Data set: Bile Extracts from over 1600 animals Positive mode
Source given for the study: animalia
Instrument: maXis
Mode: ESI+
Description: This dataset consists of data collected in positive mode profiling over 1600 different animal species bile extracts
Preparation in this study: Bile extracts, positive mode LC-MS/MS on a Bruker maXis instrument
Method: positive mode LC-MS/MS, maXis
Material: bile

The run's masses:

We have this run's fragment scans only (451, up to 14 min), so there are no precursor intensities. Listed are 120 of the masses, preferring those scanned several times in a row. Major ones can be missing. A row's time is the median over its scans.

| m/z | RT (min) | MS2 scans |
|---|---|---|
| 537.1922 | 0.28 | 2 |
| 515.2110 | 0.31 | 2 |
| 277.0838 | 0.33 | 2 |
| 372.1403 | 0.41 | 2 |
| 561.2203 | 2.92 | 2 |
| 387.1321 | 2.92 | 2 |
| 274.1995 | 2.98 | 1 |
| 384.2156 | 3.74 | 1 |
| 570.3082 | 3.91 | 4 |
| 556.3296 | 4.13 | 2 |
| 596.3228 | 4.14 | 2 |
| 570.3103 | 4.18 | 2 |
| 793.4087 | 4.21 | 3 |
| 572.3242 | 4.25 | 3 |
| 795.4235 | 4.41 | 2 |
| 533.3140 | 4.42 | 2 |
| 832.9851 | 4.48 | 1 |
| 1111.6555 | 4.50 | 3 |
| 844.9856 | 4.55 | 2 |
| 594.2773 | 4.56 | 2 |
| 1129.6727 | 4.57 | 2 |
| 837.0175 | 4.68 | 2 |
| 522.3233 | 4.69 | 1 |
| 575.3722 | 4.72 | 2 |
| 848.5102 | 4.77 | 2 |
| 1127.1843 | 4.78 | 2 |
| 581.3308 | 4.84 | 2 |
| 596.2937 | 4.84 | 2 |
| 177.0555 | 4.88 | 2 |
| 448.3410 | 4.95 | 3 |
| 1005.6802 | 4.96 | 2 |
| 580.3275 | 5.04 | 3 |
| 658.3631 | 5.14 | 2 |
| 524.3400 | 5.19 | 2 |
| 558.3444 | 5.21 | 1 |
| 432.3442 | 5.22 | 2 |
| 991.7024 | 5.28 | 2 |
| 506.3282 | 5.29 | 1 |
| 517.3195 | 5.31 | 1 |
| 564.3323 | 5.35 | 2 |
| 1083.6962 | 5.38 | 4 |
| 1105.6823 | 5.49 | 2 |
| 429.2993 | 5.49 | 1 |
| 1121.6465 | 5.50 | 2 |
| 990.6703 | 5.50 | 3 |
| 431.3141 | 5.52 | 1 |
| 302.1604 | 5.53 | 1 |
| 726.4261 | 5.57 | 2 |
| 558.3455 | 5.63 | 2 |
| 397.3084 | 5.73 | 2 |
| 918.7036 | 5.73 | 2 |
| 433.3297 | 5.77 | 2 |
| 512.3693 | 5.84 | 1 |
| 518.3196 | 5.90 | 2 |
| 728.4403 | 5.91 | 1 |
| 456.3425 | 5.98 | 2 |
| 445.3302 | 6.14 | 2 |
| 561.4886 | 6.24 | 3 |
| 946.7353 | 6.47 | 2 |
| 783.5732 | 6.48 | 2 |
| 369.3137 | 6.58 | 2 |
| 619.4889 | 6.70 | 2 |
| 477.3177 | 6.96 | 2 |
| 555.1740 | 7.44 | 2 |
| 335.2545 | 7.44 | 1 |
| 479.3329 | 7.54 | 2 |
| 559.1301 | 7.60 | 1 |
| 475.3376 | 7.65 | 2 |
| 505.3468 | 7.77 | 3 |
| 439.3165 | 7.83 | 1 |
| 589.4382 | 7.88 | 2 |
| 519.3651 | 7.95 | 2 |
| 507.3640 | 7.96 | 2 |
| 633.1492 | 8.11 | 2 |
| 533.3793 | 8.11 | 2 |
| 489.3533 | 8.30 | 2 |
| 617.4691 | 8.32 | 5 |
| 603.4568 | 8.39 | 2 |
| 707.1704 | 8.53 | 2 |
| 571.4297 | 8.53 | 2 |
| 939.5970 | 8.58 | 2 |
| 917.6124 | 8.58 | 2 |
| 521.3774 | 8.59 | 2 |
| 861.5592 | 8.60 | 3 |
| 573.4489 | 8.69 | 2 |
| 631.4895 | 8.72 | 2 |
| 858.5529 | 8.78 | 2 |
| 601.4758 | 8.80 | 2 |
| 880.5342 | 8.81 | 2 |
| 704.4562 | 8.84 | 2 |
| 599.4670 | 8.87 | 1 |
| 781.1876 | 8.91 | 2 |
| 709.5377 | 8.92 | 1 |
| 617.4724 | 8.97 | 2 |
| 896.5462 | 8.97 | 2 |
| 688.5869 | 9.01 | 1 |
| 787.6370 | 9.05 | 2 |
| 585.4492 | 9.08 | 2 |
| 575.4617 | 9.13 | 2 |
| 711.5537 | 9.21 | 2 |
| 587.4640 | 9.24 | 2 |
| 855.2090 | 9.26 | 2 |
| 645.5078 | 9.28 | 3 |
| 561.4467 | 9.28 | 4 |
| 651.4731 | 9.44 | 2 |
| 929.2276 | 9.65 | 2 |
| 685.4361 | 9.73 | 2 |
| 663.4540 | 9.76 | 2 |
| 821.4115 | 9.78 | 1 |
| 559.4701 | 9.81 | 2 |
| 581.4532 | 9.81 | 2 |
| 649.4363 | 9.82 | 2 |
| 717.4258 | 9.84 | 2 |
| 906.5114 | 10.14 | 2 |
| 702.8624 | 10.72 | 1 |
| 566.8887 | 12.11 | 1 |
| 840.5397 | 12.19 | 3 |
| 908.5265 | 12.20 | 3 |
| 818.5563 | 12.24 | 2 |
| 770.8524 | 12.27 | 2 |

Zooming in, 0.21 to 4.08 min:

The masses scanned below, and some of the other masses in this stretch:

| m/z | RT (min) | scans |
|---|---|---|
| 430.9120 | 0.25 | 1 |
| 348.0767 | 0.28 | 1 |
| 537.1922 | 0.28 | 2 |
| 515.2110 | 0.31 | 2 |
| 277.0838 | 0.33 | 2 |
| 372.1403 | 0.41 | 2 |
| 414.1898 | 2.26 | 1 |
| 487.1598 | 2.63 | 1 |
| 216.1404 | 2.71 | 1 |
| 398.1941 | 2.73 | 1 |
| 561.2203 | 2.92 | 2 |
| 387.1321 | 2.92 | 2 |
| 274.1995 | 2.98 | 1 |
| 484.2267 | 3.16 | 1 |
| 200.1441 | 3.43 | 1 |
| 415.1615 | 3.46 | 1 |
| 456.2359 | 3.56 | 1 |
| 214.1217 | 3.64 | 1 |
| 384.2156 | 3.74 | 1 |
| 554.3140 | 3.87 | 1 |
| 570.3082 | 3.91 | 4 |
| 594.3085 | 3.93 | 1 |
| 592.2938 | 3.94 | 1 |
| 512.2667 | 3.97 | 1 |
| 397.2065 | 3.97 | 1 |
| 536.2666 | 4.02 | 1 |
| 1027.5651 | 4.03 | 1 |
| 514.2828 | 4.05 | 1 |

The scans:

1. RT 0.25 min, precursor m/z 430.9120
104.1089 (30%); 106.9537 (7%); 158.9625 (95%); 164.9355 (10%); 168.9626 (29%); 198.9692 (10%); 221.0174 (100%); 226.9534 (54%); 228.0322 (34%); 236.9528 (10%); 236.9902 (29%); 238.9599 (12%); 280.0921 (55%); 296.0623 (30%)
Reads as salt cluster ion. A better scan would help confirm this.

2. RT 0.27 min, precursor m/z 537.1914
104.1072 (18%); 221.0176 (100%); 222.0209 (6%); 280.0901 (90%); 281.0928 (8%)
Ion formula C16H40N2NaO12P2+; adduct and structure open. Likely class: Glycerophospholipids.

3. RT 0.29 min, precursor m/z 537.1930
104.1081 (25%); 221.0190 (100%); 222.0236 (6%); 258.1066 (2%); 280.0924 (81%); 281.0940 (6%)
Ion formula C16H40N2NaO12P2+; adduct and structure open. Likely class: Glycerophospholipids.

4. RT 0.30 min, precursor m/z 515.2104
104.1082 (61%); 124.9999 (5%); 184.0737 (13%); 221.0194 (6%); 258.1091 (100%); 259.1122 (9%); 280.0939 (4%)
Assigned ions: 258.1091 C8H21NO6P+, 104.1082 C5H14NO+. Ion formula C16H41N2O12P2+; adduct and structure open.

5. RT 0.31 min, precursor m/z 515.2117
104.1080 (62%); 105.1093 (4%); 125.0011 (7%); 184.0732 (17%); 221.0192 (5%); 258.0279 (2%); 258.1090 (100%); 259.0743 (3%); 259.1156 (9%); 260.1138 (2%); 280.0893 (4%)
Ion formula C16H41N2O12P2+; adduct and structure open. Likely class: Glycerophospholipids.

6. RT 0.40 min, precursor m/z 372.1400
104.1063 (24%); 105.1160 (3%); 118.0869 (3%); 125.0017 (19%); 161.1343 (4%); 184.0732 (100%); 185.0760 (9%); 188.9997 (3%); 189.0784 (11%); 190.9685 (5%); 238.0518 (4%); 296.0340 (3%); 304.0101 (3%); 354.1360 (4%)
Ion C13H27NO9P+, likely [M+H]+ of C13H26NO9P; structure open. Likely class: Glycerophospholipids.

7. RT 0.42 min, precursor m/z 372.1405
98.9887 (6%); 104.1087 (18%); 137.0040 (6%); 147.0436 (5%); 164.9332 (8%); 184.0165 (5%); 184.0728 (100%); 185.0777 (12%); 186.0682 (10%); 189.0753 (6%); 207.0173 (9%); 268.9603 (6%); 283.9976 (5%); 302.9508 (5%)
Ion C13H27NO9P+, likely [M+H]+ of C13H26NO9P; structure open. Likely class: Glycerophospholipids. A better scan would help confirm this.

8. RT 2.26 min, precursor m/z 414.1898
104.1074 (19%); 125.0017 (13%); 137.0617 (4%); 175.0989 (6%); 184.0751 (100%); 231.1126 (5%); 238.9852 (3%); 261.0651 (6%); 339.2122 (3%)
Tentatively the lipid LPC 8:1;O2 (C16H32NO9P, [M+H]+). A better scan would help confirm this.

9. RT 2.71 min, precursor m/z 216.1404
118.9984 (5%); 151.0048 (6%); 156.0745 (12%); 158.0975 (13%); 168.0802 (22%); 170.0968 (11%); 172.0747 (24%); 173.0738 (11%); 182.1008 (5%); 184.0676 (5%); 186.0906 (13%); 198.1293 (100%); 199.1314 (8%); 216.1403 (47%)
Ion C14H18NO+, likely [M+H]+ of C14H17NO; structure open.

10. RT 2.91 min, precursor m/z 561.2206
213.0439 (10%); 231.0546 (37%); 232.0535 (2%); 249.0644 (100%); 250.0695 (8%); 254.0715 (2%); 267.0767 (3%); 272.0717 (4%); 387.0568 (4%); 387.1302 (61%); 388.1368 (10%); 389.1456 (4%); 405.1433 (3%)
Tentative composition C26H41O9S2+. Another ion of the same compound would help confirm this.

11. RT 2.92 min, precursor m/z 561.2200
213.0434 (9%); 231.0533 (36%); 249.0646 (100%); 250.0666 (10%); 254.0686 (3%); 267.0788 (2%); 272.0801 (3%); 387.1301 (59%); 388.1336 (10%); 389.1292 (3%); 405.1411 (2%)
Tentative composition C26H41O9S2+. Another ion of the same compound would help confirm this.

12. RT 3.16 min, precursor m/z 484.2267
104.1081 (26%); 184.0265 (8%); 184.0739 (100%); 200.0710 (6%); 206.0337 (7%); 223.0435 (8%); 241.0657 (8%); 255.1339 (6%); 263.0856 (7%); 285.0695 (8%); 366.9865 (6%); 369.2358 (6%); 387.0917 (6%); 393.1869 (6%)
Tentatively the lipid PC 12:1;O2 (C20H38NO10P, [M+H]+). A better scan would help confirm this.

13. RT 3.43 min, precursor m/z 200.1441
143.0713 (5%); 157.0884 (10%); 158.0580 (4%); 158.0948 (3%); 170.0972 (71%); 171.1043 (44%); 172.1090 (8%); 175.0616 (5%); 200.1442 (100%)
Ion C14H18N+, likely [M+H]+ of C14H17N; structure open. A better scan would help confirm this.

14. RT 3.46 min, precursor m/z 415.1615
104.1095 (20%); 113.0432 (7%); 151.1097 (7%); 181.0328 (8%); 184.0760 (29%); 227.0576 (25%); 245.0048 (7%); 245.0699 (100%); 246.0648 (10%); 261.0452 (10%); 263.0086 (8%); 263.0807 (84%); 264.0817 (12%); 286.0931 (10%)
Tentative composition C20H28KN2O5+. Another ion of the same compound would help confirm this.

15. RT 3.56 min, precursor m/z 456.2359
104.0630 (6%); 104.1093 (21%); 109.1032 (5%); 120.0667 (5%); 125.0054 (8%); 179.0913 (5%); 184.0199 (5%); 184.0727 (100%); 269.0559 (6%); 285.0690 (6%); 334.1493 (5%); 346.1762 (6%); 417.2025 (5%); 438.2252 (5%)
Tentatively the lipid LPC 11:1;O2 (C19H38NO9P, [M+H]+). A better scan would help confirm this.

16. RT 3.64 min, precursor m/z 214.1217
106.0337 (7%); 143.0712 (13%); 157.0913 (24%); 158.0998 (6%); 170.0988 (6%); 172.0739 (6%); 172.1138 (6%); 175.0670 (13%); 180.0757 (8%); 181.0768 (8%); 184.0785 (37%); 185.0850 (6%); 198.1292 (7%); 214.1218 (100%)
Tentative composition C14H16NO+.

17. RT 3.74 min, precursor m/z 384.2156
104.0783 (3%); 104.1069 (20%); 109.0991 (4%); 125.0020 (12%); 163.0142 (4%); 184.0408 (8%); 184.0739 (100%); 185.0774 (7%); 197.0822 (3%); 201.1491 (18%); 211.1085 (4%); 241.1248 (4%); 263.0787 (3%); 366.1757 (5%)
Tentatively the lipid LPC 8:0 (C16H34NO7P, [M+H]+). A better scan would help confirm this.

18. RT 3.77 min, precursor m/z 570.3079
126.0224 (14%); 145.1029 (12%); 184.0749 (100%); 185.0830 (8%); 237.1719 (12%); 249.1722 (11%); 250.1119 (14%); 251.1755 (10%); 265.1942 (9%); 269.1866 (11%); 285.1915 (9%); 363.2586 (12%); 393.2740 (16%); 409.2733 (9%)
Candidate ion formulas, none certain: C29H50NO6P2+ 0.36. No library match.

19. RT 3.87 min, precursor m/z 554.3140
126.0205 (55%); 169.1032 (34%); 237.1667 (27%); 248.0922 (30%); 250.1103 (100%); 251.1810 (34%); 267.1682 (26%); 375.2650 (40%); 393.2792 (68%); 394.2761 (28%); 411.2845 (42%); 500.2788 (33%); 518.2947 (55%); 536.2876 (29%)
Losses from the precursor: 2 H2O to 518.2947. Tentative composition C29H48NO7S+.

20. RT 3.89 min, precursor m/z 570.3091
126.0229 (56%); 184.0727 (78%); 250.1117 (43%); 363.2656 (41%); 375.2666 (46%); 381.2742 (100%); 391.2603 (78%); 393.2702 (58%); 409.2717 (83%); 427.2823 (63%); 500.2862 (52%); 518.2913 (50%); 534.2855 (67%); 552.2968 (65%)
Losses from the precursor: H2O to 552.2968. Candidate ion formulas, none certain: C29H48NO8S+ 0.08. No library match.

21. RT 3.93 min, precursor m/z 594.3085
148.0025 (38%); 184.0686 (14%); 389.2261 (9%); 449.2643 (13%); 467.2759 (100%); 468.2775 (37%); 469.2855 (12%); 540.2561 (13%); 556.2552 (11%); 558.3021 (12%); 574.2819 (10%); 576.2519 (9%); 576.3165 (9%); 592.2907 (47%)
Tentative composition C29H49NNaO8S+. A better scan would help confirm this.

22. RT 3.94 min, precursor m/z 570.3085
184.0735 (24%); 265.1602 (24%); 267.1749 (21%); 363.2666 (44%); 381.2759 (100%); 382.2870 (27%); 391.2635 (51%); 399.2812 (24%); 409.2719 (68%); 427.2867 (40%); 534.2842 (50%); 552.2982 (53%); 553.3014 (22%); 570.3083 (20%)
Losses from the precursor: H2O to 552.2982. Tentative composition C29H48NO8S+. A better scan would help confirm this.

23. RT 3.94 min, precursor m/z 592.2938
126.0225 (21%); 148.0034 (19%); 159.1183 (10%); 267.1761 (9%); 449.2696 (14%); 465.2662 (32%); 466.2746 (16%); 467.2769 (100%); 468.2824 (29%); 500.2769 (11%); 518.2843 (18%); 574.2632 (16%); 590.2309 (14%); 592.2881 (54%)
Tentative composition C29H47NNaO8S+. Another ion of the same compound would help confirm this.

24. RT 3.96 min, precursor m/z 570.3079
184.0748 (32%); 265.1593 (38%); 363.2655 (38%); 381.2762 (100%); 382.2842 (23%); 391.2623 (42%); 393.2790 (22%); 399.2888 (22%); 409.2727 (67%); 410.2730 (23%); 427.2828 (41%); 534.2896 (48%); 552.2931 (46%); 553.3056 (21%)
Losses from the precursor: 2 H2O to 534.2896. Formula: undetermined. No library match.

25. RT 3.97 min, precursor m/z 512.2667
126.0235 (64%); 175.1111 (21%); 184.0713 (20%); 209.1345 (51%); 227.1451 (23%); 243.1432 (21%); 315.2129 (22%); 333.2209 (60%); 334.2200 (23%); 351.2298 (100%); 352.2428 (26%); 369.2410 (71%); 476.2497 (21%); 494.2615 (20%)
Ion formula C26H42NO7S+; adduct and structure open.
Chance of each structure:
  CC(CCC(=O)NCCS(=O)(=O)O)C1CCC2C3C(O)C(O)C4CC(=O)CCC4(C)C3CC(O)C12C as [M+H-H2O]+, p=6%
  CC(CCC(=O)NCCS(=O)(=O)O)C1CCC2C3C(=O)CC4CC(=O)CCC4(C)C3CC(O)C12C as [M+H]+ (in silico), p=5%
  not listed, p=89%

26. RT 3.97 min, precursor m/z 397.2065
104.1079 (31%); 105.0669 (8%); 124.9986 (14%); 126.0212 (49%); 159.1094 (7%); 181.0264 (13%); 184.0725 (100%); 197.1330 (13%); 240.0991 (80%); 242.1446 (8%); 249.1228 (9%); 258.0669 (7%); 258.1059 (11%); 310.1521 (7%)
Low-mass fragments fit 104.1079 C5H14NO+. Commonly read as 104.1079 (choline), though other structures fit. Formula: undetermined. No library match.

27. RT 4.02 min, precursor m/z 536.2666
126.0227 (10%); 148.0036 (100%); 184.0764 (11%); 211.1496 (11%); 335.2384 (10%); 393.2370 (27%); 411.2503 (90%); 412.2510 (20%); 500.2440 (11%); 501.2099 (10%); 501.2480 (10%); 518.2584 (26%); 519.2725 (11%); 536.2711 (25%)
Ion C26H43NNaO7S+, likely [M+Na]+ of C26H43NO7S; structure open.

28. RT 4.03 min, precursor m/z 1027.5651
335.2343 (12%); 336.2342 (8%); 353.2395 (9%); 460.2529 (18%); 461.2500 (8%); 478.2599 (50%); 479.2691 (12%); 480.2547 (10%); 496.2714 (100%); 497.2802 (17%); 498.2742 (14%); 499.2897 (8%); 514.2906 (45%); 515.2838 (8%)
Comes out with scan 27, and together they fit one molecule, C26H43NO7S, as [M+Na]+ there and [2M+H]+ here. So this ion is probably C52H87N2O14S2+.

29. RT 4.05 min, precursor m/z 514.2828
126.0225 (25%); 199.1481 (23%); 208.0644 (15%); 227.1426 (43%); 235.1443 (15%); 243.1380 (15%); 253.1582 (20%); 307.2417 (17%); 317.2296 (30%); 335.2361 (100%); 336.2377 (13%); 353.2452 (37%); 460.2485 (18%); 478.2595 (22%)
Elutes with scan 27, and together they fit one molecule, C26H43NO7S, as [M+Na]+ there and [M+H]+ here. [M+H]+ of C26H43NO7S; best candidate, uncertain: 7-oxo-taurodeoxycholate, CC(CCC(=O)NCCS(=O)(=O)O)C1CCC2C3C(=O)CC4CC(O)CCC4(C)C3CC(O)C12C. Likely class: Steroids and steroid derivatives.
Chance of each structure for C26H43NO7S [M+H]+:
  7-oxo-taurodeoxycholate, CC(CCC(=O)NCCS(=O)(=O)O)C1CCC2C3C(=O)CC4CC(O)CCC4(C)C3CC(O)C12C, p=69%
  not listed, p=31%

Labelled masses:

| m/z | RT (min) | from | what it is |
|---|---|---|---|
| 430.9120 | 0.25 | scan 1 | probably a salt cluster ion |
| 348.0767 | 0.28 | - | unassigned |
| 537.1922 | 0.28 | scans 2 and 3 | C16H40N2NaO12P2+ |
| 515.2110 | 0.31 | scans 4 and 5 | C16H41N2O12P2+ |
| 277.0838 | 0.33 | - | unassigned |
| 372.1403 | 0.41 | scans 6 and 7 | probably C13H26NO9P [M+H]+ |
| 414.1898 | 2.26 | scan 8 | tentatively LPC 8:1;O2, C16H32NO9P [M+H]+ |
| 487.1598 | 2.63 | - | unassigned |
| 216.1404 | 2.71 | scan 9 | probably C14H17NO [M+H]+ |
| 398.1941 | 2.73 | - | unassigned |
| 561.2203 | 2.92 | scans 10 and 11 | tentatively C26H41O9S2+ |
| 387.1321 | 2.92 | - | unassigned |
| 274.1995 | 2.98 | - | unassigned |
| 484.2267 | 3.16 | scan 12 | tentatively PC 12:1;O2, C20H38NO10P [M+H]+ |
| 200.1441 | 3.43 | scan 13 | probably C14H17N [M+H]+ |
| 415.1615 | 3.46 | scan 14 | tentatively C20H28KN2O5+ |
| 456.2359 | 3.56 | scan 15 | tentatively LPC 11:1;O2, C19H38NO9P [M+H]+ |
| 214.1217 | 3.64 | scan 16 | tentatively C14H16NO+ |
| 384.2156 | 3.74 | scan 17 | tentatively LPC 8:0, C16H34NO7P [M+H]+ |
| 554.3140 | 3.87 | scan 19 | tentatively C29H48NO7S+ |
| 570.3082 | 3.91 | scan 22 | tentatively C29H48NO8S+ |
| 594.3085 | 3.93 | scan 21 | tentatively C29H49NNaO8S+ |
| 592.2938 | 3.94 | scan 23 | tentatively C29H47NNaO8S+ |
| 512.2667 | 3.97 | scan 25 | C26H42NO7S+ |
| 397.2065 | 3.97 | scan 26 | unassigned |
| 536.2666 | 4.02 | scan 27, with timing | probably [M+Na]+ of the molecule that gives 514.2828 (tentatively 7-oxo-taurodeoxycholate) |
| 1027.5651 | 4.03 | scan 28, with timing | probably [2M+H]+ of the molecule that gives 514.2828 (tentatively 7-oxo-taurodeoxycholate) |
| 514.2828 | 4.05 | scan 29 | tentatively 7-oxo-taurodeoxycholate, C26H43NO7S [M+H]+ |

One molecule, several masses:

- At 4.05 min, 3 masses probably come from one molecule, tentatively 7-oxo-taurodeoxycholate (C26H43NO7S): 514.2828 [M+H]+, 536.2666 [M+Na]+ and 1027.5651 [2M+H]+.